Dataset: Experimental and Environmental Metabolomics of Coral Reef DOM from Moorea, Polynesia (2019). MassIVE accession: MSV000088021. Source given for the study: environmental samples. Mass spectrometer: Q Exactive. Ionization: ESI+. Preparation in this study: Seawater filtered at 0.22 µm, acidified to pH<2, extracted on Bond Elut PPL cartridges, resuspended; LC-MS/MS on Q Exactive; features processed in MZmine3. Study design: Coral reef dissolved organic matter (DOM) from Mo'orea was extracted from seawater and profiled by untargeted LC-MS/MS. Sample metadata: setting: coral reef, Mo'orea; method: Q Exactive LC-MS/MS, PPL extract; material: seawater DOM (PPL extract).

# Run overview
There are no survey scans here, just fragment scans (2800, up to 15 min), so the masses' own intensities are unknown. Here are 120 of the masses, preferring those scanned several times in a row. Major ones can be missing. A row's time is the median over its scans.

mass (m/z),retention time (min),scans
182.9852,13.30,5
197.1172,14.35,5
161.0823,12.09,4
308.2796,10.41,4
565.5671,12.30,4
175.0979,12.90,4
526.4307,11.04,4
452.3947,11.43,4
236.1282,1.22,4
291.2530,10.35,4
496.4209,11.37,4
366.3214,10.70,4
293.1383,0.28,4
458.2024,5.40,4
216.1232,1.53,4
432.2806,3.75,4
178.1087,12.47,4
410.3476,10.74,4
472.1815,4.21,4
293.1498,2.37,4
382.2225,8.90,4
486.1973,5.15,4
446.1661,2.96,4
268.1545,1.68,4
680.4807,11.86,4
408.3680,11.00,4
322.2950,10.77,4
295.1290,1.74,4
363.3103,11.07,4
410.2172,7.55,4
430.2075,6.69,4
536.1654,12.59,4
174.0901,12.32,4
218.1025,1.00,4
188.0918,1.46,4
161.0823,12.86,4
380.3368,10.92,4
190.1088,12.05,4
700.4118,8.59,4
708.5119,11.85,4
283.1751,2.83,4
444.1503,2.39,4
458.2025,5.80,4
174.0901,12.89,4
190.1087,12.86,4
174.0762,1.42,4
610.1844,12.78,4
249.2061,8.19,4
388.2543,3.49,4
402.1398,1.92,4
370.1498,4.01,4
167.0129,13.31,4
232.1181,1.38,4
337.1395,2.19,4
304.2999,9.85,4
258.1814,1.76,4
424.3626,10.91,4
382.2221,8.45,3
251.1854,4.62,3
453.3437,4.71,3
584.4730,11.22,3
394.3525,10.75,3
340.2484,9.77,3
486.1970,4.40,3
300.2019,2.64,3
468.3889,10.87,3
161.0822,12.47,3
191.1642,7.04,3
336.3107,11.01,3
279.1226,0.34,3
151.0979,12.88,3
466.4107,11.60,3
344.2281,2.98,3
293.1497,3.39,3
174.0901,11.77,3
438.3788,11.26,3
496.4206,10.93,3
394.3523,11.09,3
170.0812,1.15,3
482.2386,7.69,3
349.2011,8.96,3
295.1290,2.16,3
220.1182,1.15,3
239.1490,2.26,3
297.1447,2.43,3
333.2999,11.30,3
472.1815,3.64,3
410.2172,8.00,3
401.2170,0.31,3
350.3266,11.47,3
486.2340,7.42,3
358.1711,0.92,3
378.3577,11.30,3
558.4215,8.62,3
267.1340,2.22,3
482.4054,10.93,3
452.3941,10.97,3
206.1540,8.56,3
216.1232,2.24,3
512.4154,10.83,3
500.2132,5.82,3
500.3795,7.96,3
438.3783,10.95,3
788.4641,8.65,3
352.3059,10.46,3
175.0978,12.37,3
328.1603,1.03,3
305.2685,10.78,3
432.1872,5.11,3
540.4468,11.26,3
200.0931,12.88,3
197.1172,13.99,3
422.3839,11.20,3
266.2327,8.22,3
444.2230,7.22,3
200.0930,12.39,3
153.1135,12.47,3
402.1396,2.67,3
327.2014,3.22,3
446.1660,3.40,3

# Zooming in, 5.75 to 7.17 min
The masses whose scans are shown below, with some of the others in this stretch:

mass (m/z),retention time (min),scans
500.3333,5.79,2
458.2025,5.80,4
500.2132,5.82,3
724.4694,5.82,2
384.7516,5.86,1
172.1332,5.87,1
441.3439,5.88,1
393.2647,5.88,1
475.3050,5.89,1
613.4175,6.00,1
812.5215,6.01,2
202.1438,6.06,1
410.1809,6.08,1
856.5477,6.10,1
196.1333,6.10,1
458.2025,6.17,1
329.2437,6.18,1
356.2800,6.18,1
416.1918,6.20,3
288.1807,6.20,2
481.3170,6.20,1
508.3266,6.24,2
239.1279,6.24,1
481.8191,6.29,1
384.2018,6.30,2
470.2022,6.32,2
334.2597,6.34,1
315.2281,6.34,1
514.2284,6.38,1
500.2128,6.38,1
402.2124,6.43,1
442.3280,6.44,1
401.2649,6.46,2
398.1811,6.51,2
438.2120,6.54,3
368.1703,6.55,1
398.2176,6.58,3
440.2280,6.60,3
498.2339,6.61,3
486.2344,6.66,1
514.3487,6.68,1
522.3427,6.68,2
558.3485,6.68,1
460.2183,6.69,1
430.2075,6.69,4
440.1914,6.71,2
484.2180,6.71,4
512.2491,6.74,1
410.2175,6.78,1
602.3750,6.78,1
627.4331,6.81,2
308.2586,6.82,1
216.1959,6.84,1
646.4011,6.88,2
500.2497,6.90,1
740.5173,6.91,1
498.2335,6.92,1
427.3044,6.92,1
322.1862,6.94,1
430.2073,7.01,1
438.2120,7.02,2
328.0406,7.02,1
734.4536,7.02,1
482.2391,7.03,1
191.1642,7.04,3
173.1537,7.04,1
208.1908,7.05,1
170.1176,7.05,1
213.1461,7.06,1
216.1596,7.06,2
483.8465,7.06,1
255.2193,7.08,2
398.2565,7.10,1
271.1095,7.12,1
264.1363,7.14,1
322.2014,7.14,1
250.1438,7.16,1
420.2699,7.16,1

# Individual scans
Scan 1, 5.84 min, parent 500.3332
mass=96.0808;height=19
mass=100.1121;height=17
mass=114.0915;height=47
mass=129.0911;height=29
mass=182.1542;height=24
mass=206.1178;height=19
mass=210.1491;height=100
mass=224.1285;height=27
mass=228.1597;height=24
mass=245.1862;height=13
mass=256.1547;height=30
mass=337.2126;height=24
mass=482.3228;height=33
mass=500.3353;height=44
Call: Ion C25H46N3O7+, likely [M+H]+ of C25H45N3O7; structure open. Confidence 0.97.
Fragment ions:
- 96.0808: C6H10N+
- 100.1121: C6H14N+
- 114.0915: C6H12NO+
- 129.0911: C7H13O2+
- 182.1542: C11H20NO+
- 206.1178: C12H16NO2+
- 210.1491: C12H20NO2+
- 224.1285: C12H18NO3+
- 228.1597: C12H22NO3+
- 245.1862: C12H25N2O3+
- 256.1547: C13H22NO4+
- 337.2126: C18H29N2O4+
- 482.3228: C25H44N3O6+ loss of H2O
- 500.3353: precursor

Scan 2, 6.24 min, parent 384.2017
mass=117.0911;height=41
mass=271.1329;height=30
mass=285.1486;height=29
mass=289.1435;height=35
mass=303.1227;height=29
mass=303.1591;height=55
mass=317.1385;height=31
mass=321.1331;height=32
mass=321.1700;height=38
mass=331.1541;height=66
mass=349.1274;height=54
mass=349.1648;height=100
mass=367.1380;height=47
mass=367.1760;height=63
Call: Ion C19H30NO7+, likely [M+NH4]+ of C19H26O7; structure open. Confidence 0.98.
Fragment ions:
- 117.0911: C6H13O2+
- 271.1329: C17H19O3+
- 285.1486: C18H21O3+
- 289.1435: C17H21O4+
- 303.1227: C17H19O5+
- 303.1591: C18H23O4+
- 317.1385: C18H21O5+
- 321.1331: C17H21O6+
- 321.1700: C18H25O5+ loss of CH5NO2
- 331.1541: C19H23O5+ loss of 2 H2O + NH3
- 349.1648: C19H25O6+ loss of H2O + NH3
- 367.1760: C19H27O7+ loss of NH3

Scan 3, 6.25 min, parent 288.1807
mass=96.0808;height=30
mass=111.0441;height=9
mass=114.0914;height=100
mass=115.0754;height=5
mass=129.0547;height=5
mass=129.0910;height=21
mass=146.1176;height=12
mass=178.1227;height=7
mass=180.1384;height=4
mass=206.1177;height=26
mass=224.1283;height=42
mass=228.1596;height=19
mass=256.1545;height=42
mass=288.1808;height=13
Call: Composition C14H26NO5+; not identified further. Confidence 1.00.
Fragment ions:
- 96.0808: C6H10N+
- 111.0441: C6H7O2+
- 114.0914: C6H12NO+
- 115.0754: C6H11O2+
- 129.0547: C6H9O3+
- 129.0910: C7H13O2+
- 146.1176: C7H16NO2+
- 178.1227: C11H16NO+
- 180.1384: C11H18NO+
- 206.1177: C12H16NO2+
- 224.1283: C12H18NO3+
- 228.1596: C12H22NO3+ loss of C2H4O2
- 256.1545: C13H22NO4+ loss of CH4O
- 288.1808: precursor

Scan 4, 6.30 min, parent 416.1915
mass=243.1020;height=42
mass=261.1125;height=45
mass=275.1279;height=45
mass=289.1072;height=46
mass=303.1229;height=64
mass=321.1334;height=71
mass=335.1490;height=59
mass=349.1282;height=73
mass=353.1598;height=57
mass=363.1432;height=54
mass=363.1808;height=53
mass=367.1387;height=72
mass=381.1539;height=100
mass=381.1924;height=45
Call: Ion C19H30NO9+, likely [M+NH4]+ of C19H26O9; structure open. Confidence 0.94.
Fragment ions:
- 275.1279: C16H19O4+
- 289.1072: C16H17O5+
- 303.1229: C17H19O5+
- 321.1334: C17H21O6+
- 335.1490: C18H23O6+
- 349.1282: C18H21O7+
- 353.1598: C18H25O7+ loss of CH5NO2
- 363.1432: C19H23O7+ loss of 2 H2O + NH3
- 367.1387: C18H23O8+
- 381.1539: C19H25O8+ loss of H2O + NH3

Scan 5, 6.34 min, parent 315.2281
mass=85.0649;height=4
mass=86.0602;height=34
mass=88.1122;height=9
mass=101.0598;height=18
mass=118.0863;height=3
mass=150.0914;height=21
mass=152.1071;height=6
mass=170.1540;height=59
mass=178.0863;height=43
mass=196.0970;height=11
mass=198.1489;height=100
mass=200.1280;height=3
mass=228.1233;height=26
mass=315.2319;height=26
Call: Ion C16H31N2O4+, likely [M+H]+ of C16H30N2O4; structure open. Confidence 0.99.
Fragment ions:
- 86.0602: C4H8NO+
- 88.1122: C5H14N+
- 101.0598: C5H9O2+
- 150.0914: C9H12NO+
- 152.1071: C9H14NO+
- 170.1540: C10H20NO+
- 198.1489: C11H20NO2+
- 228.1233: C11H18NO4+ loss of C5H13N

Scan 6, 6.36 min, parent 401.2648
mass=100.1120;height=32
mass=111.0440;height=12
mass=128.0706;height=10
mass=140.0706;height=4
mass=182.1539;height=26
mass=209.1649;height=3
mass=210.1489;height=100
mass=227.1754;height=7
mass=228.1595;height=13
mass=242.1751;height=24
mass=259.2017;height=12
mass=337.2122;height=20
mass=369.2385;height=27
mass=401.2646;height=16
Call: Ion C20H37N2O6+, likely [M+H]+ of C20H36N2O6; structure open. Confidence 1.00.
Fragment ions:
- 100.1120: C6H14N+
- 111.0440: C6H7O2+
- 128.0706: C6H10NO2+
- 140.0706: C7H10NO2+
- 182.1539: C11H20NO+
- 210.1489: C12H20NO2+
- 227.1754: C12H23N2O2+
- 228.1595: C12H22NO3+
- 242.1751: C13H24NO3+
- 259.2017: C13H27N2O3+
- 337.2122: C18H29N2O4+
- 369.2385: C19H33N2O5+ loss of CH4O
- 401.2646: precursor
Structure candidates for C20H36N2O6 [M+H]+, most likely first:
- COC(=O)CCCCC(=O)NCCCCCCNC(=O)CCCCC(=O)OC (0.24)
- O=C(O)CCCCCC(=O)NCCCCCCNC(=O)CCCCCC(=O)O (0.03)
- other (0.73)

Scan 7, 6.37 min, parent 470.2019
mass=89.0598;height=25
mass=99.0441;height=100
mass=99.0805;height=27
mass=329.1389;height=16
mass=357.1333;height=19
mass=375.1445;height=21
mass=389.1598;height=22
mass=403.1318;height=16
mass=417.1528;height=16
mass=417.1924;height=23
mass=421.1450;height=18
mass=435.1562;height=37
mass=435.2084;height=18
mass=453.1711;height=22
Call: Ion C22H32NO10+, likely [M+NH4]+ of C22H28O10; structure open. Confidence 0.91.
Fragment ions:
- 89.0598: C4H9O2+
- 99.0441: C5H7O2+
- 99.0805: C6H11O+
- 329.1389: C19H21O5+
- 357.1333: C20H21O6+
- 375.1445: C20H23O7+
- 389.1598: C21H25O7+

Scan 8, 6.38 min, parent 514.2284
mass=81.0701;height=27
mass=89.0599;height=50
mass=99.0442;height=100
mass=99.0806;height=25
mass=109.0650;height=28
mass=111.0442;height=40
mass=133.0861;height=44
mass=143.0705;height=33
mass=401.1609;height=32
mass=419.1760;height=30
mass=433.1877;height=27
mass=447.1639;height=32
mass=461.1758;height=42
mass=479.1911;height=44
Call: Composition C24H36NO11+; not identified further. Confidence 0.96.
Fragment ions:
- 81.0701: C6H9+
- 89.0599: C4H9O2+
- 99.0442: C5H7O2+
- 99.0806: C6H11O+
- 109.0650: C7H9O+
- 111.0442: C6H7O2+
- 133.0861: C6H13O3+
- 143.0705: C7H11O3+
- 401.1609: C22H25O7+
- 479.1911: C24H31O10+ loss of H2O + NH3

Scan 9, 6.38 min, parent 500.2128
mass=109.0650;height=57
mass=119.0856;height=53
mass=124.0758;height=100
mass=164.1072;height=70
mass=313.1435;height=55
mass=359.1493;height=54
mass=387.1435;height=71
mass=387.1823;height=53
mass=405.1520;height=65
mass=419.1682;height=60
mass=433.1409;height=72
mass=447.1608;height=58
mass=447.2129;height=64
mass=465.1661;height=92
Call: Composition C23H34NO11+; not identified further. Confidence 0.96.
Fragment ions:
- 109.0650: C7H9O+
- 119.0856: C9H11+
- 164.1072: C10H14NO+
- 359.1493: C20H23O6+
- 387.1435: C21H23O7+

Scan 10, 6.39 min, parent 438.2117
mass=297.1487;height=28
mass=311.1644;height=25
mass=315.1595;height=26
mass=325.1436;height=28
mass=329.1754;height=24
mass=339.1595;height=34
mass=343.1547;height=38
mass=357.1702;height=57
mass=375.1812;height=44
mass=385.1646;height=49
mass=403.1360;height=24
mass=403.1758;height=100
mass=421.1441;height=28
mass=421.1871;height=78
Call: Ion C22H32NO8+, likely [M+NH4]+ of C22H28O8; structure open. Confidence 0.97.
Fragment ions:
- 297.1487: C19H21O3+
- 311.1644: C20H23O3+
- 315.1595: C19H23O4+
- 325.1436: C20H21O4+
- 329.1754: C20H25O4+
- 339.1595: C21H23O4+
- 343.1547: C20H23O5+
- 357.1702: C21H25O5+
- 375.1812: C21H27O6+ loss of CH5NO2
- 385.1646: C22H25O6+ loss of 2 H2O + NH3
- 403.1758: C22H27O7+ loss of H2O + NH3
- 421.1871: C22H29O8+ loss of NH3

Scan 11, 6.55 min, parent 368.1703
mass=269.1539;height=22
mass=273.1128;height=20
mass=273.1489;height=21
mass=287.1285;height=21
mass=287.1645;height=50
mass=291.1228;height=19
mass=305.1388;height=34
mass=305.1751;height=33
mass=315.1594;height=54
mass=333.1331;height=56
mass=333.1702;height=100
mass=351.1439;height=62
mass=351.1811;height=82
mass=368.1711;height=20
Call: Ion C18H26NO7+, likely [M+NH4]+ of C18H22O7; structure open. Confidence 0.94.
Fragment ions:
- 273.1128: C16H17O4+
- 273.1489: C17H21O3+ loss of CH5NO4
- 287.1285: C17H19O4+
- 291.1228: C16H19O5+ loss of C2H7NO2
- 305.1388: C17H21O5+ loss of CH5NO2
- 333.1331: C18H21O6+ loss of H2O + NH3
- 351.1439: C18H23O7+ loss of NH3
- 368.1711: precursor

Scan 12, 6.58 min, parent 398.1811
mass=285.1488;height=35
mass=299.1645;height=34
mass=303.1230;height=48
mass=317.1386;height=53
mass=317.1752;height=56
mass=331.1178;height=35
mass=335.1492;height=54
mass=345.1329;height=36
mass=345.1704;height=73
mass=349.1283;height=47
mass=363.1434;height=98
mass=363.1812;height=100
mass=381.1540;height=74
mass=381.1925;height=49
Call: Ion C19H28NO8+, likely [M+NH4]+ of C19H24O8; structure open. Confidence 0.97.
Fragment ions:
- 285.1488: C18H21O3+
- 303.1230: C17H19O5+
- 317.1386: C18H21O5+
- 331.1178: C18H19O6+
- 335.1492: C18H23O6+ loss of CH5NO2
- 345.1329: C19H21O6+ loss of 2 H2O + NH3
- 349.1283: C18H21O7+
- 363.1434: C19H23O7+ loss of H2O + NH3
- 381.1540: C19H25O8+ loss of NH3

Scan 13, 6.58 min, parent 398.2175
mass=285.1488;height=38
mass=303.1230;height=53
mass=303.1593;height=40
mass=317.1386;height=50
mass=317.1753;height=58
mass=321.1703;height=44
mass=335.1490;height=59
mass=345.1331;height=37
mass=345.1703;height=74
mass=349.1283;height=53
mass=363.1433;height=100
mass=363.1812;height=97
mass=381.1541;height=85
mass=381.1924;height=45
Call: Ion C20H32NO7+, likely [M+NH4]+ of C20H28O7; structure open. Confidence 0.99.
Fragment ions:
- 285.1488: C18H21O3+
- 303.1230: C17H19O5+
- 303.1593: C18H23O4+
- 317.1386: C18H21O5+
- 317.1753: C19H25O4+
- 321.1703: C18H25O5+ loss of C2H7NO2
- 335.1490: C18H23O6+
- 345.1703: C20H25O5+ loss of 2 H2O + NH3
- 363.1812: C20H27O6+ loss of H2O + NH3

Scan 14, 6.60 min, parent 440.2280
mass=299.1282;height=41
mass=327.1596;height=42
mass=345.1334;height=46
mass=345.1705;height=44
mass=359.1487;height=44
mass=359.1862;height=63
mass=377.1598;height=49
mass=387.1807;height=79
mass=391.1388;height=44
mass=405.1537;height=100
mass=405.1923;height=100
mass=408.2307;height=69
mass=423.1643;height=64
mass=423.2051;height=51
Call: Ion C22H34NO8+, likely [M+NH4]+ of C22H30O8; structure open. Confidence 0.98.
Fragment ions:
- 327.1596: C20H23O4+
- 345.1334: C19H21O6+
- 345.1705: C20H25O5+
- 359.1487: C20H23O6+
- 359.1862: C21H27O5+
- 377.1598: C20H25O7+
- 387.1807: C22H27O6+ loss of 2 H2O + NH3

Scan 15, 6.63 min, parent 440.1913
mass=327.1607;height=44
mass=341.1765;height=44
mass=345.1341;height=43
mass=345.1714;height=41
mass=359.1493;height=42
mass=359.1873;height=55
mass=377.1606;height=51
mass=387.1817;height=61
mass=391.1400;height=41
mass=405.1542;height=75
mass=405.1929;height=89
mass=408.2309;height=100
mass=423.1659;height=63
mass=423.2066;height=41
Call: Ion C21H30NO9+, likely [M+NH4]+ of C21H26O9; structure open. Confidence 0.94.
Fragment ions:
- 345.1341: C19H21O6+
- 359.1493: C20H23O6+
- 377.1606: C20H25O7+ loss of CH5NO2
- 391.1400: C20H23O8+
- 405.1542: C21H25O8+ loss of H2O + NH3
- 423.1659: C21H27O9+ loss of NH3

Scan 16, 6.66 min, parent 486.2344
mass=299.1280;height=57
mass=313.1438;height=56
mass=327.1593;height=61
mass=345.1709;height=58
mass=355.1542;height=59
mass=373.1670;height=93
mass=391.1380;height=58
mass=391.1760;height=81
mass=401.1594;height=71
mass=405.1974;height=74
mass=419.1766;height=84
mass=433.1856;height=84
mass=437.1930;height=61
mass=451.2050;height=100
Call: Ion C23H36NO10+, likely [M+NH4]+ of C23H32O10; structure open. Confidence 0.93.
Fragment ions:
- 327.1593: C20H23O4+
- 345.1709: C20H25O5+
- 355.1542: C21H23O5+
- 391.1380: C20H23O8+
- 391.1760: C21H27O7+
- 401.1594: C22H25O7+
- 433.1856: C23H29O8+ loss of 2 H2O + NH3

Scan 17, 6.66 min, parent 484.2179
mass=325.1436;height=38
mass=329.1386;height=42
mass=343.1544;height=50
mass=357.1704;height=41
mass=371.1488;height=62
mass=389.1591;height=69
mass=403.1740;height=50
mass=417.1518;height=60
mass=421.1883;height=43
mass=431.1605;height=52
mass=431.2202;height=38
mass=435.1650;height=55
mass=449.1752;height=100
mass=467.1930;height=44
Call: Ion C23H34NO10+, likely [M+NH4]+ of C23H30O10; structure open. Confidence 0.96.
Fragment ions:
- 325.1436: C20H21O4+
- 343.1544: C20H23O5+
- 357.1704: C21H25O5+
- 371.1488: C21H23O6+
- 389.1591: C21H25O7+
- 435.1650: C22H27O9+

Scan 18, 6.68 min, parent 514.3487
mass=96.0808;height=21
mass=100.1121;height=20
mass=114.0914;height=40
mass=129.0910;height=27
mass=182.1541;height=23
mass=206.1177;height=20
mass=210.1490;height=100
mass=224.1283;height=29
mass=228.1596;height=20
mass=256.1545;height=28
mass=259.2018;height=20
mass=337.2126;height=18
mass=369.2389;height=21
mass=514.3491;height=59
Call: Ion C26H48N3O7+, likely [M+H]+ of C26H47N3O7; structure open. Confidence 1.00. Likely class: Fatty Acyls.
Fragment ions:
- 96.0808: C6H10N+
- 100.1121: C6H14N+
- 114.0914: C6H12NO+
- 129.0910: C7H13O2+
- 182.1541: C11H20NO+
- 206.1177: C12H16NO2+
- 210.1490: C12H20NO2+
- 224.1283: C12H18NO3+
- 228.1596: C12H22NO3+
- 256.1545: C13H22NO4+
- 259.2018: C13H27N2O3+
- 337.2126: C18H29N2O4+
- 369.2389: C19H33N2O5+
- 514.3491: precursor
Structure candidates for C26H47N3O7 [M+H]+, most likely first:
- COC(=O)CCCCCNC(=O)CCCCCNC(=O)CCCCCNC(=O)CCCCC(=O)OC (0.46)
- other (0.54)

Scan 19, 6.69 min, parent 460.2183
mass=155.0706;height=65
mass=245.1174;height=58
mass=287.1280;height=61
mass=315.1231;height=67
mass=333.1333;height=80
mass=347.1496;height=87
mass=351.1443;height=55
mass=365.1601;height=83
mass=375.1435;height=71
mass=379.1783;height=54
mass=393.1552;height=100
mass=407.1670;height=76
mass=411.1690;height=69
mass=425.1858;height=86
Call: Ion C21H34NO10+, likely [M+NH4]+ of C21H30O10; structure open. Confidence 0.86.
Fragment ions:
- 155.0706: C8H11O3+
- 245.1174: C15H17O3+
- 315.1231: C18H19O5+
- 333.1333: C18H21O6+
- 347.1496: C19H23O6+
- 351.1443: C18H23O7+
- 365.1601: C19H25O7+
- 375.1435: C20H23O7+
- 393.1552: C20H25O8+

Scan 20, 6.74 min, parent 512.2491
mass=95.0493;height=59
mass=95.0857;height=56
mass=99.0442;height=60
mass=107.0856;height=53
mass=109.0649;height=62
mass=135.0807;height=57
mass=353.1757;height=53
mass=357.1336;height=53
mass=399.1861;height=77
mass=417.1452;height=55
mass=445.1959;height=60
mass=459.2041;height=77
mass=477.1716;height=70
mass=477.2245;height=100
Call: Composition C25H38NO10+; not identified further. A better scan would help confirm this. Confidence 0.97.
Fragment ions:
- 95.0493: C6H7O+
- 95.0857: C7H11+
- 99.0442: C5H7O2+
- 107.0856: C8H11+
- 109.0649: C7H9O+
- 135.0807: C9H11O+
- 353.1757: C22H25O4+
- 445.1959: C20H31NO10+•

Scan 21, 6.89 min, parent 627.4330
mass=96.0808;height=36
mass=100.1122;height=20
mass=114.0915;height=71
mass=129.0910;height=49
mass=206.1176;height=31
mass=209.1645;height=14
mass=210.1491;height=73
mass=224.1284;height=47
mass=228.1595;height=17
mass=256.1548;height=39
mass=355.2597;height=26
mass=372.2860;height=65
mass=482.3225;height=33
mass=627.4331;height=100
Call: Ion C32H59N4O8+, likely [M+H]+ of C32H58N4O8; structure open. Confidence 0.99.
Fragment ions:
- 96.0808: C6H10N+
- 100.1122: C6H14N+
- 114.0915: C6H12NO+
- 129.0910: C7H13O2+
- 206.1176: C12H16NO2+
- 209.1645: C12H21N2O+
- 210.1491: C12H20NO2+
- 224.1284: C12H18NO3+
- 228.1595: C12H22NO3+
- 256.1548: C13H22NO4+
- 355.2597: C19H35N2O4+
- 372.2860: C19H38N3O4+
- 482.3225: C25H44N3O6+
- 627.4331: precursor
Structure candidates for C32H58N4O8 [M+H]+, most likely first:
- COC(=O)CCCCCNC(=O)CCCCC(=O)NCCCCCCNC(=O)CCCCC(=O)NCCCCCC(=O)OC (in silico) (0.09)
- COC(=O)CCCCCNC(=O)CCCCCNC(=O)CCCCCNC(=O)CCCCCNC(=O)CCCCC(=O)OC (0.05)
- other (0.86)

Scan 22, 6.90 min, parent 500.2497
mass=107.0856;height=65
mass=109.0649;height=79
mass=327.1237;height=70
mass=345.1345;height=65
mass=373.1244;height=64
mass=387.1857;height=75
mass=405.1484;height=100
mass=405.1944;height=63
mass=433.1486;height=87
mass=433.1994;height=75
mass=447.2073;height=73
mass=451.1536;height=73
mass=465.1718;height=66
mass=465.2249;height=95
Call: Composition C24H38NO10+; not identified further. A better scan would help confirm this.

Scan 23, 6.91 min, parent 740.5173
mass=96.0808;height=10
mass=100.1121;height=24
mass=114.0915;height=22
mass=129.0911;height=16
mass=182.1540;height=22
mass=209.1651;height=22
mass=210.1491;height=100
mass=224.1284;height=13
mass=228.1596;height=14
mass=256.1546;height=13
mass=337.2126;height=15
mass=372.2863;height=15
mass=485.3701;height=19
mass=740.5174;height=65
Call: [M+H]+ of C38H69N5O9; a weak lead is COC(=O)CCCCCNC(=O)CCCCCNC(=O)CCCCCNC(=O)CCCCCNC(=O)CCCCCNC(=O)CCCCC(=O)OC or something close to it. Confidence 0.51.
Fragment ions:
- 96.0808: C6H10N+
- 100.1121: C6H14N+
- 114.0915: C6H12NO+
- 129.0911: C7H13O2+
- 182.1540: C11H20NO+
- 209.1651: C12H21N2O+
- 210.1491: C12H20NO2+
- 224.1284: C12H18NO3+
- 228.1596: C12H22NO3+
- 256.1546: C13H22NO4+
- 337.2126: C18H29N2O4+
- 372.2863: C19H38N3O4+
- 485.3701: C25H49N4O5+
- 740.5174: precursor
Structure candidates for C38H69N5O9 [M+H]+, most likely first:
- COC(=O)CCCCCNC(=O)CCCCCNC(=O)CCCCCNC(=O)CCCCCNC(=O)CCCCCNC(=O)CCCCC(=O)OC (0.27)
- other (0.73)

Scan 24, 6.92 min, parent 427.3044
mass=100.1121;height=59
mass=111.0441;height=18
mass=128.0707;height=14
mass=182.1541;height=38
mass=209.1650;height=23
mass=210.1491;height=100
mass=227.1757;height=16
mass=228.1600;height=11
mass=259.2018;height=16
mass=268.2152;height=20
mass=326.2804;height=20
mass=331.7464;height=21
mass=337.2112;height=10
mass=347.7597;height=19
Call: Low-mass fragments fit 128.0707 C6H10NO2+, 111.0441 C6H7O2+, 100.1121 C6H14N+. No confident formula. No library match.

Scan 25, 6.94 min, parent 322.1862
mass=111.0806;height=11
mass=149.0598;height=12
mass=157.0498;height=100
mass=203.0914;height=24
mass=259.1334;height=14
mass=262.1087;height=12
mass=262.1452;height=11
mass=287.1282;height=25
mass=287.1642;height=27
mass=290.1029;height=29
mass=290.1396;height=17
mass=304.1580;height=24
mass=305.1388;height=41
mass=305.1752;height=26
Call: Tentative composition C14H28NO7+.

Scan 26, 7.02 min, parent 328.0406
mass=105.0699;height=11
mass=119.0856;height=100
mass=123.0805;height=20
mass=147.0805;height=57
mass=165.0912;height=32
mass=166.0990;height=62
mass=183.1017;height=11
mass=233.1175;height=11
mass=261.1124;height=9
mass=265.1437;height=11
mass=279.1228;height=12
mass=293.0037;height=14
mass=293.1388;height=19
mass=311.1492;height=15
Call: Losses from the precursor: H2O + NH3 to 293.0037. Low-mass fragments fit 123.0805 C8H11O+, 119.0856 C9H11+, 105.0699 C8H9+. Candidate ion formulas, none certain: C14H15ClNO4S+, score 0.38. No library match.

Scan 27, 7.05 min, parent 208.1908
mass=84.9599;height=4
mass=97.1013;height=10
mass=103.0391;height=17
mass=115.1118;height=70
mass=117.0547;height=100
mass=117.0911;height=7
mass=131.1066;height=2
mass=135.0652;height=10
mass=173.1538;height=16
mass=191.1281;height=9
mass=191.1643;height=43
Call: Ion C10H26NO3+, likely [M+NH4]+ of C10H22O3; structure open. Confidence 0.80.
Fragment ions:
- 97.1013: C7H13+
- 115.1118: C7H15O+
- 173.1538: C10H21O2+ loss of H2O + NH3
- 191.1643: C10H23O3+ loss of NH3
Structure candidates for C10H22O3 [M+NH4]+, most likely first:
- 1-(1-butoxypropan-2-yloxy)propan-2-ol, CCCCOCC(C)OCC(C)O (0.17)
- other (0.83)

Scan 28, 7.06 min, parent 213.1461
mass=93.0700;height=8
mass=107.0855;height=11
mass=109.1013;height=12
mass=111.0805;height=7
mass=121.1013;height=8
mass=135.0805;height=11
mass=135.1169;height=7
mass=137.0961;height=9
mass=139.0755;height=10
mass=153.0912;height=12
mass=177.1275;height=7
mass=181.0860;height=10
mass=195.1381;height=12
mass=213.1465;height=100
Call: Elutes with scan 27, and the two masses fit one molecule, C10H22O3, as [M+NH4]+ there and [M+Na]+ here. So this ion is probably C10H22NaO3+.

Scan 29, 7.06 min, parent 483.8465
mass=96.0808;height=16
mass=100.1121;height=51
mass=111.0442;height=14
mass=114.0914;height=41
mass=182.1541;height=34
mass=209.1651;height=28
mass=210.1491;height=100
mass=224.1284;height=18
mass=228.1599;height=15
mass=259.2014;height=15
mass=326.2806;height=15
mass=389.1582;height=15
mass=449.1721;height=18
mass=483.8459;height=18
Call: Low-mass fragments fit 114.0914 C6H12NO+, 111.0442 C6H7O2+, 100.1121 C6H14N+, 96.0808 C6H10N+. No confident formula. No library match.

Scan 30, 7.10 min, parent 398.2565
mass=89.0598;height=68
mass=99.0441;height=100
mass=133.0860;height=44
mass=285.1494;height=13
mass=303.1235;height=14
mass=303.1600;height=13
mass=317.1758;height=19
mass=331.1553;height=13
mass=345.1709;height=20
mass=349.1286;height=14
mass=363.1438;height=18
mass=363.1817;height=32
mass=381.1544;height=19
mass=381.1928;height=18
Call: Low-mass fragments fit 133.0860 C6H13O3+, 99.0441 C5H7O2+, 89.0598 C4H9O2+. No confident formula. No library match.

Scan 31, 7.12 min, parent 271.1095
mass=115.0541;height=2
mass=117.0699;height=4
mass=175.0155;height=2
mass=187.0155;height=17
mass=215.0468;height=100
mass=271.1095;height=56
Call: Ion C13H20O4P+, likely [M+H]+ of C13H19O4P; structure open. Confidence 0.86.
Fragment ions:
- 187.0155: C7H8O4P+ loss of C6H12
- 215.0468: C9H12O4P+ loss of C4H8
- 271.1095: precursor

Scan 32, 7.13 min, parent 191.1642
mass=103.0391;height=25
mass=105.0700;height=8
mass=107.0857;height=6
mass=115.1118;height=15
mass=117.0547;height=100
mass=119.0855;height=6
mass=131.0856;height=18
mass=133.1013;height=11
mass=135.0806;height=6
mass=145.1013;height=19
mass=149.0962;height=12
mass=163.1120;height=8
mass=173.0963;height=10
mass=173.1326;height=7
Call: Comes out with scan 27, and the two masses fit one molecule, C10H22O3, as [M+NH4]+ there and [M+H]+ here. So this ion is probably C10H23O3+.

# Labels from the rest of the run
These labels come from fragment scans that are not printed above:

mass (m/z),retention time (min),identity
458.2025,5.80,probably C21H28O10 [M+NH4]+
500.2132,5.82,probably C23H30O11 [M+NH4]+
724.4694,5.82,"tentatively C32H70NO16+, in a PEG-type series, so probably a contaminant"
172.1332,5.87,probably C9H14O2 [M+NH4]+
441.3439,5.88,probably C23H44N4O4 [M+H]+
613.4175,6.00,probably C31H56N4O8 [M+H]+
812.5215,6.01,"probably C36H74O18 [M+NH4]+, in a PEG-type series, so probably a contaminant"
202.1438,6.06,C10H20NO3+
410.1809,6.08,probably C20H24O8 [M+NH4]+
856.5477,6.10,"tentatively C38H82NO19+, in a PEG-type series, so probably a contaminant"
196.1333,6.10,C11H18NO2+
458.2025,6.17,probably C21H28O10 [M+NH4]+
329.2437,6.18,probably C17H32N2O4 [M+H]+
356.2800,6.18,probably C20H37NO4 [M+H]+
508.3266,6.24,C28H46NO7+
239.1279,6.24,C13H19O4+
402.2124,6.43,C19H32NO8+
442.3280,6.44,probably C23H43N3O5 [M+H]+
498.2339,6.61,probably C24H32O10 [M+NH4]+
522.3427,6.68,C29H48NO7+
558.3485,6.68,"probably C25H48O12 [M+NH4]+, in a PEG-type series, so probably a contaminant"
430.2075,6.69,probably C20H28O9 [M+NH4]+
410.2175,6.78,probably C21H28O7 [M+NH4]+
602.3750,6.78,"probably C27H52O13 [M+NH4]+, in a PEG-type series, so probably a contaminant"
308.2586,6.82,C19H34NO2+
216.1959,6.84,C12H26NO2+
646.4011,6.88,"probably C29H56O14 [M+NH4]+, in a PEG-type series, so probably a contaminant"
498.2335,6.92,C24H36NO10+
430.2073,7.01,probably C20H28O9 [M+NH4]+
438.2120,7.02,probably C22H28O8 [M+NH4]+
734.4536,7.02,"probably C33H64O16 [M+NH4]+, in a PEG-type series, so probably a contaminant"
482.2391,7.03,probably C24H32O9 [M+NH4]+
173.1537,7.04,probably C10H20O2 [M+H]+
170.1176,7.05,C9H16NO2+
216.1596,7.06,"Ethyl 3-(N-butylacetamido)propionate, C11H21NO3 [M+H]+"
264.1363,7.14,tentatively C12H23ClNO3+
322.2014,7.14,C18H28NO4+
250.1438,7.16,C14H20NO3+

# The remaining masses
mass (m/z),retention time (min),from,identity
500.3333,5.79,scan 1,probably C25H45N3O7 [M+H]+
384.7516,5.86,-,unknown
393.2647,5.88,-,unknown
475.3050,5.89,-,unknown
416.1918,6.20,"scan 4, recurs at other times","probably C19H26O9 [M+NH4]+ (perhaps background, or a peak's tail)"
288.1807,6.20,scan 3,C14H26NO5+
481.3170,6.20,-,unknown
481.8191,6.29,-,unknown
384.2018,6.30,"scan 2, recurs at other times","probably C19H26O7 [M+NH4]+ (perhaps background, or a peak's tail)"
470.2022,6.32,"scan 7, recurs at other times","probably C22H28O10 [M+NH4]+ (perhaps background, or a peak's tail)"
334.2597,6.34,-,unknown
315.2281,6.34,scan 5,probably C16H30N2O4 [M+H]+
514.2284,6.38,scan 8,C24H36NO11+
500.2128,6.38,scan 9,C23H34NO11+
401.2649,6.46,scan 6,probably C20H36N2O6 [M+H]+
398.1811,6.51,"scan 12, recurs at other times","probably C19H24O8 [M+NH4]+ (perhaps background, or a peak's tail)"
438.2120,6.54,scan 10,probably C22H28O8 [M+NH4]+
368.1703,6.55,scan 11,probably C18H22O7 [M+NH4]+
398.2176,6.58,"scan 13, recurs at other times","probably C20H28O7 [M+NH4]+ (perhaps background, or a peak's tail)"
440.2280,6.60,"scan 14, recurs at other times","probably C22H30O8 [M+NH4]+ (perhaps background, or a peak's tail)"
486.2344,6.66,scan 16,probably C23H32O10 [M+NH4]+
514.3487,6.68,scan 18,probably C26H47N3O7 [M+H]+
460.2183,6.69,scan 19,probably C21H30O10 [M+NH4]+
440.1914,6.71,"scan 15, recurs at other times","probably C21H26O9 [M+NH4]+ (perhaps background, or a peak's tail)"
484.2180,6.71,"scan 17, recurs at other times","probably C23H30O10 [M+NH4]+ (perhaps background, or a peak's tail)"
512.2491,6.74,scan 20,probably C25H38NO10+
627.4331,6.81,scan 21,probably C32H58N4O8 [M+H]+
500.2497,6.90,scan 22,probably C24H38NO10+
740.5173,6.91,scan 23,"tentatively COC(=O)CCCCCNC(=O)CCCCCNC(=O)CCCCCNC(=O)CCCCCNC(=O)CCCCCNC(=O)CCCCC(=O)OC or an isomer, C38H69N5O9 [M+H]+, usually a lab contaminant"
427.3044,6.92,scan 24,unknown
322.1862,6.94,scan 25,tentatively C14H28NO7+
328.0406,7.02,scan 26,unknown
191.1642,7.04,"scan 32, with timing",probably [M+H]+ of the molecule that gives 208.1908 (C10H22O3)
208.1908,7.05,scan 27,probably C10H22O3 [M+NH4]+
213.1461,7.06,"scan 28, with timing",probably [M+Na]+ of the molecule that gives 208.1908 (C10H22O3)
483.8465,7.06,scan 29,unknown
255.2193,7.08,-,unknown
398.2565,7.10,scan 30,unknown
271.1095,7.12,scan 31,probably C13H19O4P [M+H]+
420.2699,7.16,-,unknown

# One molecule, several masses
- At 7.05 min, 3 masses probably come from one molecule, C10H22O3: 208.1908 [M+NH4]+, 191.1642 [M+H]+ and 213.1461 [M+Na]+.